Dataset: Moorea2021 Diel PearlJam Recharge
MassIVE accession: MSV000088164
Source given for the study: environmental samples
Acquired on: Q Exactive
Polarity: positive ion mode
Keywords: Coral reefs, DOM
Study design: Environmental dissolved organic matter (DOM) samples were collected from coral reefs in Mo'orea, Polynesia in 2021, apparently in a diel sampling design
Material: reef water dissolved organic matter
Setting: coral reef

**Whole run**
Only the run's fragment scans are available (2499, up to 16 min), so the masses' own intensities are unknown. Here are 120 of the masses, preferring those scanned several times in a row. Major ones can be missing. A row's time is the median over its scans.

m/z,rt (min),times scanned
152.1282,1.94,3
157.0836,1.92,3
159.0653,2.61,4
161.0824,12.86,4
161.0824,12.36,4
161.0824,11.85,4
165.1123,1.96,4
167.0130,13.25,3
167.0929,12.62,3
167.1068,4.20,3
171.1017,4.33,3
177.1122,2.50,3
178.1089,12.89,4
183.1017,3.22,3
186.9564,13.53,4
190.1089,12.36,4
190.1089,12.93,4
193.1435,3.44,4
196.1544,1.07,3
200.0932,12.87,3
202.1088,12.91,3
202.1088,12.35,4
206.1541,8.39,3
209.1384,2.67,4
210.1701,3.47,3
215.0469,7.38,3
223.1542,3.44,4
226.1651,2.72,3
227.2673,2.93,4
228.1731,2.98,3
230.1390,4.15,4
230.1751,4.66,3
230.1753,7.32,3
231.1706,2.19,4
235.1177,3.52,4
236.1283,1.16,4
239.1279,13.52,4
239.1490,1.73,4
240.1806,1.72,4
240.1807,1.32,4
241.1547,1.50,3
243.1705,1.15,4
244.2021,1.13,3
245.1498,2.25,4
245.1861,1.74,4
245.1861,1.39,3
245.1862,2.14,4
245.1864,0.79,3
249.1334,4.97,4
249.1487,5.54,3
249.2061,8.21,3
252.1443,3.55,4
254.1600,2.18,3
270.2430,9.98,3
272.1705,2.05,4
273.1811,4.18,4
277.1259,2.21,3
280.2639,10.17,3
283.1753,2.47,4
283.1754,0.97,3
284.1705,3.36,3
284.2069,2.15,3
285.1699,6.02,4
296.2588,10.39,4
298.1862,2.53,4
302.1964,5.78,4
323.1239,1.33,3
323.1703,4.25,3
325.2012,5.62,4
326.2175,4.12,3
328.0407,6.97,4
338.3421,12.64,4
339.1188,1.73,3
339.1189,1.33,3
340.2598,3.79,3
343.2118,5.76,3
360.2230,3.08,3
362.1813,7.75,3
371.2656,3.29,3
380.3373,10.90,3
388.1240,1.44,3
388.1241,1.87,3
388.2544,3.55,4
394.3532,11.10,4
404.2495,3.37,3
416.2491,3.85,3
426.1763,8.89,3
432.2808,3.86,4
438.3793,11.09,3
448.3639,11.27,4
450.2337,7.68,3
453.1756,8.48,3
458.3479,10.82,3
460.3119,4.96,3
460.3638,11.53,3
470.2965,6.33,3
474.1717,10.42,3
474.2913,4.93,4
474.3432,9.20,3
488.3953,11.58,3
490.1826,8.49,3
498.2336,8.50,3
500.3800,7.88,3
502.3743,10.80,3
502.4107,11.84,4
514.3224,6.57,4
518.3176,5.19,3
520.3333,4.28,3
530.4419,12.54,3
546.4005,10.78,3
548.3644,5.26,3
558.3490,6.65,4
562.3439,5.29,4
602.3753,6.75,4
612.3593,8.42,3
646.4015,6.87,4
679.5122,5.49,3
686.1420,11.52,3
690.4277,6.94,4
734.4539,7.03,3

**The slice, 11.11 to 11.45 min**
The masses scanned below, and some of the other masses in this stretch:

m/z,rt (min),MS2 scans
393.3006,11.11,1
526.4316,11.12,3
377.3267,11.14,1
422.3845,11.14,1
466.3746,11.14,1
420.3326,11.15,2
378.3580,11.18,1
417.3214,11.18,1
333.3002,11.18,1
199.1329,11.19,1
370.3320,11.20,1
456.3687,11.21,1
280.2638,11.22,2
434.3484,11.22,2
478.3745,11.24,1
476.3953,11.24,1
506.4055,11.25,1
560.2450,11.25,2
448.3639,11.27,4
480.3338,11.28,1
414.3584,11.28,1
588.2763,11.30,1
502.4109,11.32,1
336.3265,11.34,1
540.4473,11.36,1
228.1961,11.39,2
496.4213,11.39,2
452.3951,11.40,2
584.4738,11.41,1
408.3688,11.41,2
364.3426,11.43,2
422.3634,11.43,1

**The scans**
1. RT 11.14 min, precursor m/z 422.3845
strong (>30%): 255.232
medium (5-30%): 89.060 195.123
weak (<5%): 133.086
Ion C23H52NO5+, likely [M+NH4]+ of C23H48O5; structure open. Some main peaks are unassigned, so the spectrum may be mixed.

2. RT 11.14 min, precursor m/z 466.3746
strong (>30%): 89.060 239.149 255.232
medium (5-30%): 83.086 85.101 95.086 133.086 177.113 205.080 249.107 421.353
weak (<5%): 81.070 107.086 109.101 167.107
[M+NH4]+ of C24H48O7; a weak lead is CCCCCCCCCCCCCC(=O)OCCOCCOCCOCCOCCO or something close to it. Confidence 0.50.
Chance of each structure for C24H48O7 [M+NH4]+:
  CCCCCCCCCCCCCC(=O)OCCOCCOCCOCCOCCO, p=30%
  something else, p=70%
Peak formulas, by exact mass:
  81.070: C6H9+
  83.086: C6H11+
  85.101: C6H13+
  95.086: C7H11+
  107.086: C8H11+
  109.101: C8H13+
  167.107: C10H15O2+
  239.149: C10H23O6+
  255.232: C16H31O2+
  421.353: C23H49O6+ (CH3NO lost)

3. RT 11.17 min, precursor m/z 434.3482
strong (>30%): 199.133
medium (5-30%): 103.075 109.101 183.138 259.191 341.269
Tentative composition C23H48NO6+. Confidence 0.81.
Peak formulas, by exact mass:
  103.075: C5H11O2+
  109.101: C8H13+
  183.138: C11H19O2+
  199.133: C11H19O3+
  259.191: C14H27O4+
  341.269: C20H37O4+

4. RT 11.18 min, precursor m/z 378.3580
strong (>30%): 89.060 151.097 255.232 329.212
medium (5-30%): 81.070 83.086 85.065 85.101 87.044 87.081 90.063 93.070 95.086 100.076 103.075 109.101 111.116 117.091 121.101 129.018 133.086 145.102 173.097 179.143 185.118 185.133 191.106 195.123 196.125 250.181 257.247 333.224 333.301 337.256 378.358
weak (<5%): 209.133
[M+NH4]+ of C21H44O4; a weak lead is 2-[2-(2-pentadecoxyethoxy)ethoxy]ethanol, CCCCCCCCCCCCCCCOCCOCCOCCO or something close to it. This scan alone may not settle the call. Confidence 0.50.
Chance of each structure for C21H44O4 [M+NH4]+:
  2-[2-(2-pentadecoxyethoxy)ethoxy]ethanol, CCCCCCCCCCCCCCCOCCOCCOCCO, p=23%
  something else, p=77%
Peak formulas, by exact mass:
  81.070: C6H9+
  83.086: C6H11+
  85.065: C5H9O+
  85.101: C6H13+
  87.044: C4H7O2+
  87.081: C5H11O+
  93.070: C7H9+
  95.086: C7H11+
  103.075: C5H11O2+
  109.101: C8H13+
  111.116: C8H15+
  117.091: C6H13O2+
  121.101: C9H13+
  151.097: C6H15O4+
  179.143: C12H19O+
  333.301: C19H41O4+ (C2H7N lost)
  378.358: precursor

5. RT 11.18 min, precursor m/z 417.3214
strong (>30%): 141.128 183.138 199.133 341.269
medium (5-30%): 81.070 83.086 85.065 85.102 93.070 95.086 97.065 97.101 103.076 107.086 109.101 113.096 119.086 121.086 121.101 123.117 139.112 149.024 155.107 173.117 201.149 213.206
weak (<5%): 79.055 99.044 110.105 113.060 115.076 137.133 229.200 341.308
Tentative composition C23H45O6+. This ion alone may not settle the call. Confidence 0.78.
Peak formulas, by exact mass:
  79.055: C6H7+
  81.070: C6H9+
  83.086: C6H11+
  85.065: C5H9O+
  85.102: C6H13+
  93.070: C7H9+
  95.086: C7H11+
  97.065: C6H9O+
  97.101: C7H13+
  99.044: C5H7O2+
  103.076: C5H11O2+
  107.086: C8H11+
  109.101: C8H13+
  113.060: C6H9O2+
  113.096: C7H13O+
  115.076: C6H11O2+
  119.086: C9H11+
  121.086: C5H13O3+
  121.101: C9H13+
  123.117: C9H15+
  137.133: C10H17+
  139.112: C9H15O+
  141.128: C9H17O+
  155.107: C9H15O2+
  173.117: C9H17O3+
  183.138: C11H19O2+
  199.133: C11H19O3+
  201.149: C11H21O3+
  341.269: C20H37O4+ (C3H8O2 lost)

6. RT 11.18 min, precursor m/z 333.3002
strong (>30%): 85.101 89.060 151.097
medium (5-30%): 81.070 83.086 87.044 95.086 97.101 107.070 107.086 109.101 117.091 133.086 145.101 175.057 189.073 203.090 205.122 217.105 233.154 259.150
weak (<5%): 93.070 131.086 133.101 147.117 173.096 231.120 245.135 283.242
[M+H]+ of C19H40O4; a weak lead is 2-[2-(2-tridecoxyethoxy)ethoxy]ethanol, CCCCCCCCCCCCCOCCOCCOCCO or something close to it. Confidence 0.51.
Chance of each structure for C19H40O4 [M+H]+:
  2-[2-(2-tridecoxyethoxy)ethoxy]ethanol, CCCCCCCCCCCCCOCCOCCOCCO, p=17%
  something else, p=83%
Peak formulas, by exact mass:
  81.070: C6H9+
  83.086: C6H11+
  85.101: C6H13+
  87.044: C4H7O2+
  93.070: C7H9+
  95.086: C7H11+
  97.101: C7H13+
  107.070: C4H11O3+
  107.086: C8H11+
  109.101: C8H13+
  117.091: C6H13O2+
  133.101: C10H13+
  147.117: C11H15+
  151.097: C6H15O4+

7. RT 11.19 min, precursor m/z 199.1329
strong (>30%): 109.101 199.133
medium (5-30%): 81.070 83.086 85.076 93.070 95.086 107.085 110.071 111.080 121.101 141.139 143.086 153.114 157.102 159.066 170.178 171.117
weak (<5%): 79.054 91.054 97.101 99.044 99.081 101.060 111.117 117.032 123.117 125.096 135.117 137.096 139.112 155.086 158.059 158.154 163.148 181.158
Tentative composition C11H19O3+. May be an in-source fragment. Confidence 0.59.
Peak formulas, by exact mass:
  79.054: C6H7+
  81.070: C6H9+
  83.086: C6H11+
  91.054: C7H7+
  93.070: C7H9+
  95.086: C7H11+
  97.101: C7H13+
  99.044: C5H7O2+
  99.081: C6H11O+
  101.060: C5H9O2+ (C6H10O lost)
  107.085: C8H11+ (C3H8O3 lost)
  109.101: C8H13+ (C3H6O3 lost)
  111.080: C7H11O+ (C4H8O2 lost)
  111.117: C8H15+ (C3H4O3 lost)
  121.101: C9H13+ (C2H6O3 lost)
  123.117: C9H15+ (C2H4O3 lost)
  125.096: C8H13O+ (C3H6O2 lost)
  135.117: C10H15+ (CH2O2 + H2O lost)
  137.096: C9H13O+ (C2H6O2 lost)
  139.112: C9H15O+ (C2H4O2 lost)
  199.133: precursor

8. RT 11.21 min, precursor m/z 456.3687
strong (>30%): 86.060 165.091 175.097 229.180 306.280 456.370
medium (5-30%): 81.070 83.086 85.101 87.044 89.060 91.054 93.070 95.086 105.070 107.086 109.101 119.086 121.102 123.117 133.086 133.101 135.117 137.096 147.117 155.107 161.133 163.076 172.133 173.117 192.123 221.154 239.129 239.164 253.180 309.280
Composition C26H50NO5+; not identified further. Confidence 1.00.
Peak formulas, by exact mass:
  81.070: C6H9+
  83.086: C6H11+
  85.101: C6H13+
  86.060: C4H8NO+
  87.044: C4H7O2+
  91.054: C7H7+
  93.070: C7H9+
  95.086: C7H11+
  105.070: C8H9+
  107.086: C8H11+
  109.101: C8H13+
  119.086: C9H11+
  121.102: C9H13+
  123.117: C9H15+
  133.101: C10H13+
  135.117: C10H15+
  137.096: C9H13O+
  147.117: C11H15+
  155.107: C9H15O2+
  161.133: C12H17+
  163.076: C10H11O2+
  165.091: C10H13O2+
  172.133: C9H18NO2+
  173.117: C9H17O3+
  175.097: C8H15O4+
  192.123: C8H18NO4+
  221.154: C14H21O2+
  229.180: C13H25O3+
  239.129: C13H19O4+
  239.164: C14H23O3+
  253.180: C15H25O3+
  306.280: C20H36NO+
  309.280: C20H37O2+
  456.370: precursor

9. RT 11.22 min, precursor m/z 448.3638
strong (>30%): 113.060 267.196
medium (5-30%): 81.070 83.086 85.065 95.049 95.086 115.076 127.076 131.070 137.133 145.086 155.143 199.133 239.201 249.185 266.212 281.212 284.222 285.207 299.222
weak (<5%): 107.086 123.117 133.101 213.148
Ion C24H50NO6+, likely [M+NH4]+ of C24H46O6; structure open. This scan alone may not settle the call. Confidence 0.74.
Peak formulas, by exact mass:
  81.070: C6H9+
  83.086: C6H11+
  85.065: C5H9O+
  95.049: C6H7O+
  95.086: C7H11+
  107.086: C8H11+
  113.060: C6H9O2+
  115.076: C6H11O2+
  123.117: C9H15+
  127.076: C7H11O2+
  131.070: C6H11O3+
  133.101: C10H13+
  137.133: C10H17+
  145.086: C7H13O3+
  155.143: C10H19O+
  199.133: C11H19O3+
  213.148: C12H21O3+
  239.201: C15H27O2+

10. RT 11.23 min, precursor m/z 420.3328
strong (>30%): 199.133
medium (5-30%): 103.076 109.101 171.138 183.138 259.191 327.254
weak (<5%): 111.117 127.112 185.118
[M+NH4]+ of C22H42O6; a weak lead is Bis(2-butoxyethyl) decanedioate, CCCCOCCOC(=O)CCCCCCCCC(=O)OCCOCCCC or something close to it. Confidence 0.55.
Peak formulas, by exact mass:
  103.076: C5H11O2+
  109.101: C8H13+
  111.117: C8H15+
  127.112: C8H15O+
  171.138: C10H19O2+
  183.138: C11H19O2+
  185.118: C10H17O3+
  199.133: C11H19O3+
  259.191: C14H27O4+
  327.254: C19H35O4+

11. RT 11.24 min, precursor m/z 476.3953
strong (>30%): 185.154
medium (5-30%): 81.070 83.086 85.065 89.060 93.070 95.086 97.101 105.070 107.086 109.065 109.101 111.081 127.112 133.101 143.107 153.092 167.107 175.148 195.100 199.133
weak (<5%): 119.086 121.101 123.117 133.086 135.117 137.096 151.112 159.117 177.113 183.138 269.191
Tentative composition C26H54NO6+. Confidence 0.57.
Peak formulas, by exact mass:
  81.070: C6H9+
  83.086: C6H11+
  85.065: C5H9O+
  93.070: C7H9+
  95.086: C7H11+
  97.101: C7H13+
  105.070: C8H9+
  107.086: C8H11+
  109.065: C7H9O+
  109.101: C8H13+
  111.081: C7H11O+
  119.086: C9H11+
  121.101: C9H13+
  123.117: C9H15+
  127.112: C8H15O+
  133.101: C10H13+
  135.117: C10H15+
  137.096: C9H13O+
  143.107: C8H15O2+
  151.112: C10H15O+
  153.092: C9H13O2+
  159.117: C12H15+
  167.107: C10H15O2+
  175.148: C13H19+
  183.138: C11H19O2+
  185.154: C11H21O2+
  199.133: C11H19O3+

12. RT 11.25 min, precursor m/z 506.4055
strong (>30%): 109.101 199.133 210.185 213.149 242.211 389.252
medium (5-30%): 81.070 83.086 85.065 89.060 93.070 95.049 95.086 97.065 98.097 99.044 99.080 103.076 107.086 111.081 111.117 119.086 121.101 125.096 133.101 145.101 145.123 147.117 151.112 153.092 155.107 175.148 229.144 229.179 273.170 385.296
Tentative composition C27H56NO7+. Confidence 0.57.
Peak formulas, by exact mass:
  81.070: C6H9+
  83.086: C6H11+
  85.065: C5H9O+
  93.070: C7H9+
  95.049: C6H7O+
  95.086: C7H11+
  97.065: C6H9O+
  98.097: C6H12N+
  99.044: C5H7O2+
  99.080: C6H11O+
  103.076: C5H11O2+
  107.086: C8H11+
  109.101: C8H13+
  111.081: C7H11O+
  111.117: C8H15+
  119.086: C9H11+
  121.101: C9H13+
  125.096: C8H13O+
  133.101: C10H13+
  145.101: C11H13+
  145.123: C8H17O2+
  147.117: C11H15+
  151.112: C10H15O+
  153.092: C9H13O2+
  155.107: C9H15O2+
  175.148: C13H19+
  199.133: C11H19O3+
  210.185: C13H24NO+
  213.149: C12H21O3+
  229.144: C12H21O4+
  229.179: C13H25O3+
  242.211: C14H28NO2+
  273.170: C14H25O5+

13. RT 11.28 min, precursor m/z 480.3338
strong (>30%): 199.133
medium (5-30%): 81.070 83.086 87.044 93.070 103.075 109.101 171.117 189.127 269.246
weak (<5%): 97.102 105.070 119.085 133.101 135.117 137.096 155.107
Tentative composition C27H46NO6+. Confidence 0.89.
Peak formulas, by exact mass:
  81.070: C6H9+
  83.086: C6H11+
  87.044: C4H7O2+
  93.070: C7H9+
  97.102: C7H13+
  103.075: C5H11O2+
  105.070: C8H9+
  109.101: C8H13+
  119.085: C9H11+
  133.101: C10H13+
  135.117: C10H15+
  137.096: C9H13O+
  155.107: C9H15O2+
  171.117: C13H15+
  189.127: C13H17O+
  199.133: C11H19O3+

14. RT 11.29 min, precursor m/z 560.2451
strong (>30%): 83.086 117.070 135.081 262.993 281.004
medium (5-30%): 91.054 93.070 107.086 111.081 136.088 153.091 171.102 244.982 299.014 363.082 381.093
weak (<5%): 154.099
Fragments with one fitting formula: 171.102 C9H15O3+, 135.081 C9H11O+, 117.070 C9H9+, 111.081 C7H11O+, 107.086 C8H11+, 93.070 C7H9+, 91.054 C7H7+, 83.086 C6H11+.

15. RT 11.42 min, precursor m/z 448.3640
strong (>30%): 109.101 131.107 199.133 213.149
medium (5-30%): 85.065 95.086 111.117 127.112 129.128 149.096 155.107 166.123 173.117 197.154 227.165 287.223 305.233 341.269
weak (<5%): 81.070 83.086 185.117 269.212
Ion C24H50NO6+, likely [M+NH4]+ of C24H46O6; structure open. Confidence 0.80.
Peak formulas, by exact mass:
  81.070: C6H9+
  83.086: C6H11+
  85.065: C5H9O+
  95.086: C7H11+
  109.101: C8H13+
  111.117: C8H15+
  127.112: C8H15O+
  129.128: C8H17O+
  131.107: C7H15O2+
  149.096: C10H13O+
  155.107: C9H15O2+
  166.123: C10H16NO+
  173.117: C9H17O3+
  185.117: C10H17O3+
  197.154: C12H21O2+
  199.133: C11H19O3+
  213.149: C12H21O3+
  227.165: C13H23O3+
  287.223: C16H31O4+
  305.233: C16H33O5+

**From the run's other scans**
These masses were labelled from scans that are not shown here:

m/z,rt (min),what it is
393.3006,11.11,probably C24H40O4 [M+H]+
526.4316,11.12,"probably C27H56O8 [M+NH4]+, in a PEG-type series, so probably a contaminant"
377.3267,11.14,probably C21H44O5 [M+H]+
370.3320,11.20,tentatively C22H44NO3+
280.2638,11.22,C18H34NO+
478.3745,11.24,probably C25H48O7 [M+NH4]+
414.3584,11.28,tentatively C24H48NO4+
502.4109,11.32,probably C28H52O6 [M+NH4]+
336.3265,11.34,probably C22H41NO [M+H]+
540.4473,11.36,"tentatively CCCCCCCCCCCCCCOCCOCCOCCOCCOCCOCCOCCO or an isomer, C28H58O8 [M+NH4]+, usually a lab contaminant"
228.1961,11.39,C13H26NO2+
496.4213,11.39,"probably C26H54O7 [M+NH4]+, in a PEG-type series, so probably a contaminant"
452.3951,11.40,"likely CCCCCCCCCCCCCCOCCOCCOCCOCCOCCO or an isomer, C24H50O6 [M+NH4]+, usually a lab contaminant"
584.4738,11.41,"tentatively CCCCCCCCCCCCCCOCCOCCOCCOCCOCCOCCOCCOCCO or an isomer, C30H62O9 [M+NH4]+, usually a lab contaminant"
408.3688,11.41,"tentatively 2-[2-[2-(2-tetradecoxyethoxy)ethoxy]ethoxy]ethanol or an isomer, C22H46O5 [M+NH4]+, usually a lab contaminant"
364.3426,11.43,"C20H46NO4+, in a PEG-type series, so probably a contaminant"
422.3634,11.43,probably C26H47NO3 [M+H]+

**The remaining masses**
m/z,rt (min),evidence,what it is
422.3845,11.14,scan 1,probably C23H48O5 [M+NH4]+ (the spectrum may be mixed)
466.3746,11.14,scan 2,"tentatively CCCCCCCCCCCCCC(=O)OCCOCCOCCOCCOCCO or an isomer, C24H48O7 [M+NH4]+, usually a lab contaminant"
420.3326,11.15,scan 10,"tentatively Bis(2-butoxyethyl) decanedioate or an isomer, C22H42O6 [M+NH4]+, usually a lab contaminant"
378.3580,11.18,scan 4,"tentatively 2-[2-(2-pentadecoxyethoxy)ethoxy]ethanol or an isomer, C21H44O4 [M+NH4]+, usually a lab contaminant"
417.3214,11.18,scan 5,tentatively C23H45O6+
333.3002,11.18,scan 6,"tentatively 2-[2-(2-tridecoxyethoxy)ethoxy]ethanol or an isomer, C19H40O4 [M+H]+, usually a lab contaminant"
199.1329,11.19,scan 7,tentatively C11H19O3+
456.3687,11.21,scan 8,C26H50NO5+
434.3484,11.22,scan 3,tentatively C23H48NO6+
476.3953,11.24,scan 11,tentatively C26H54NO6+
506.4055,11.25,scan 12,tentatively C27H56NO7+
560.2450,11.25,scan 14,no label
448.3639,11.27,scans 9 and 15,probably C24H46O6 [M+NH4]+
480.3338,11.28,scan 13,tentatively C27H46NO6+
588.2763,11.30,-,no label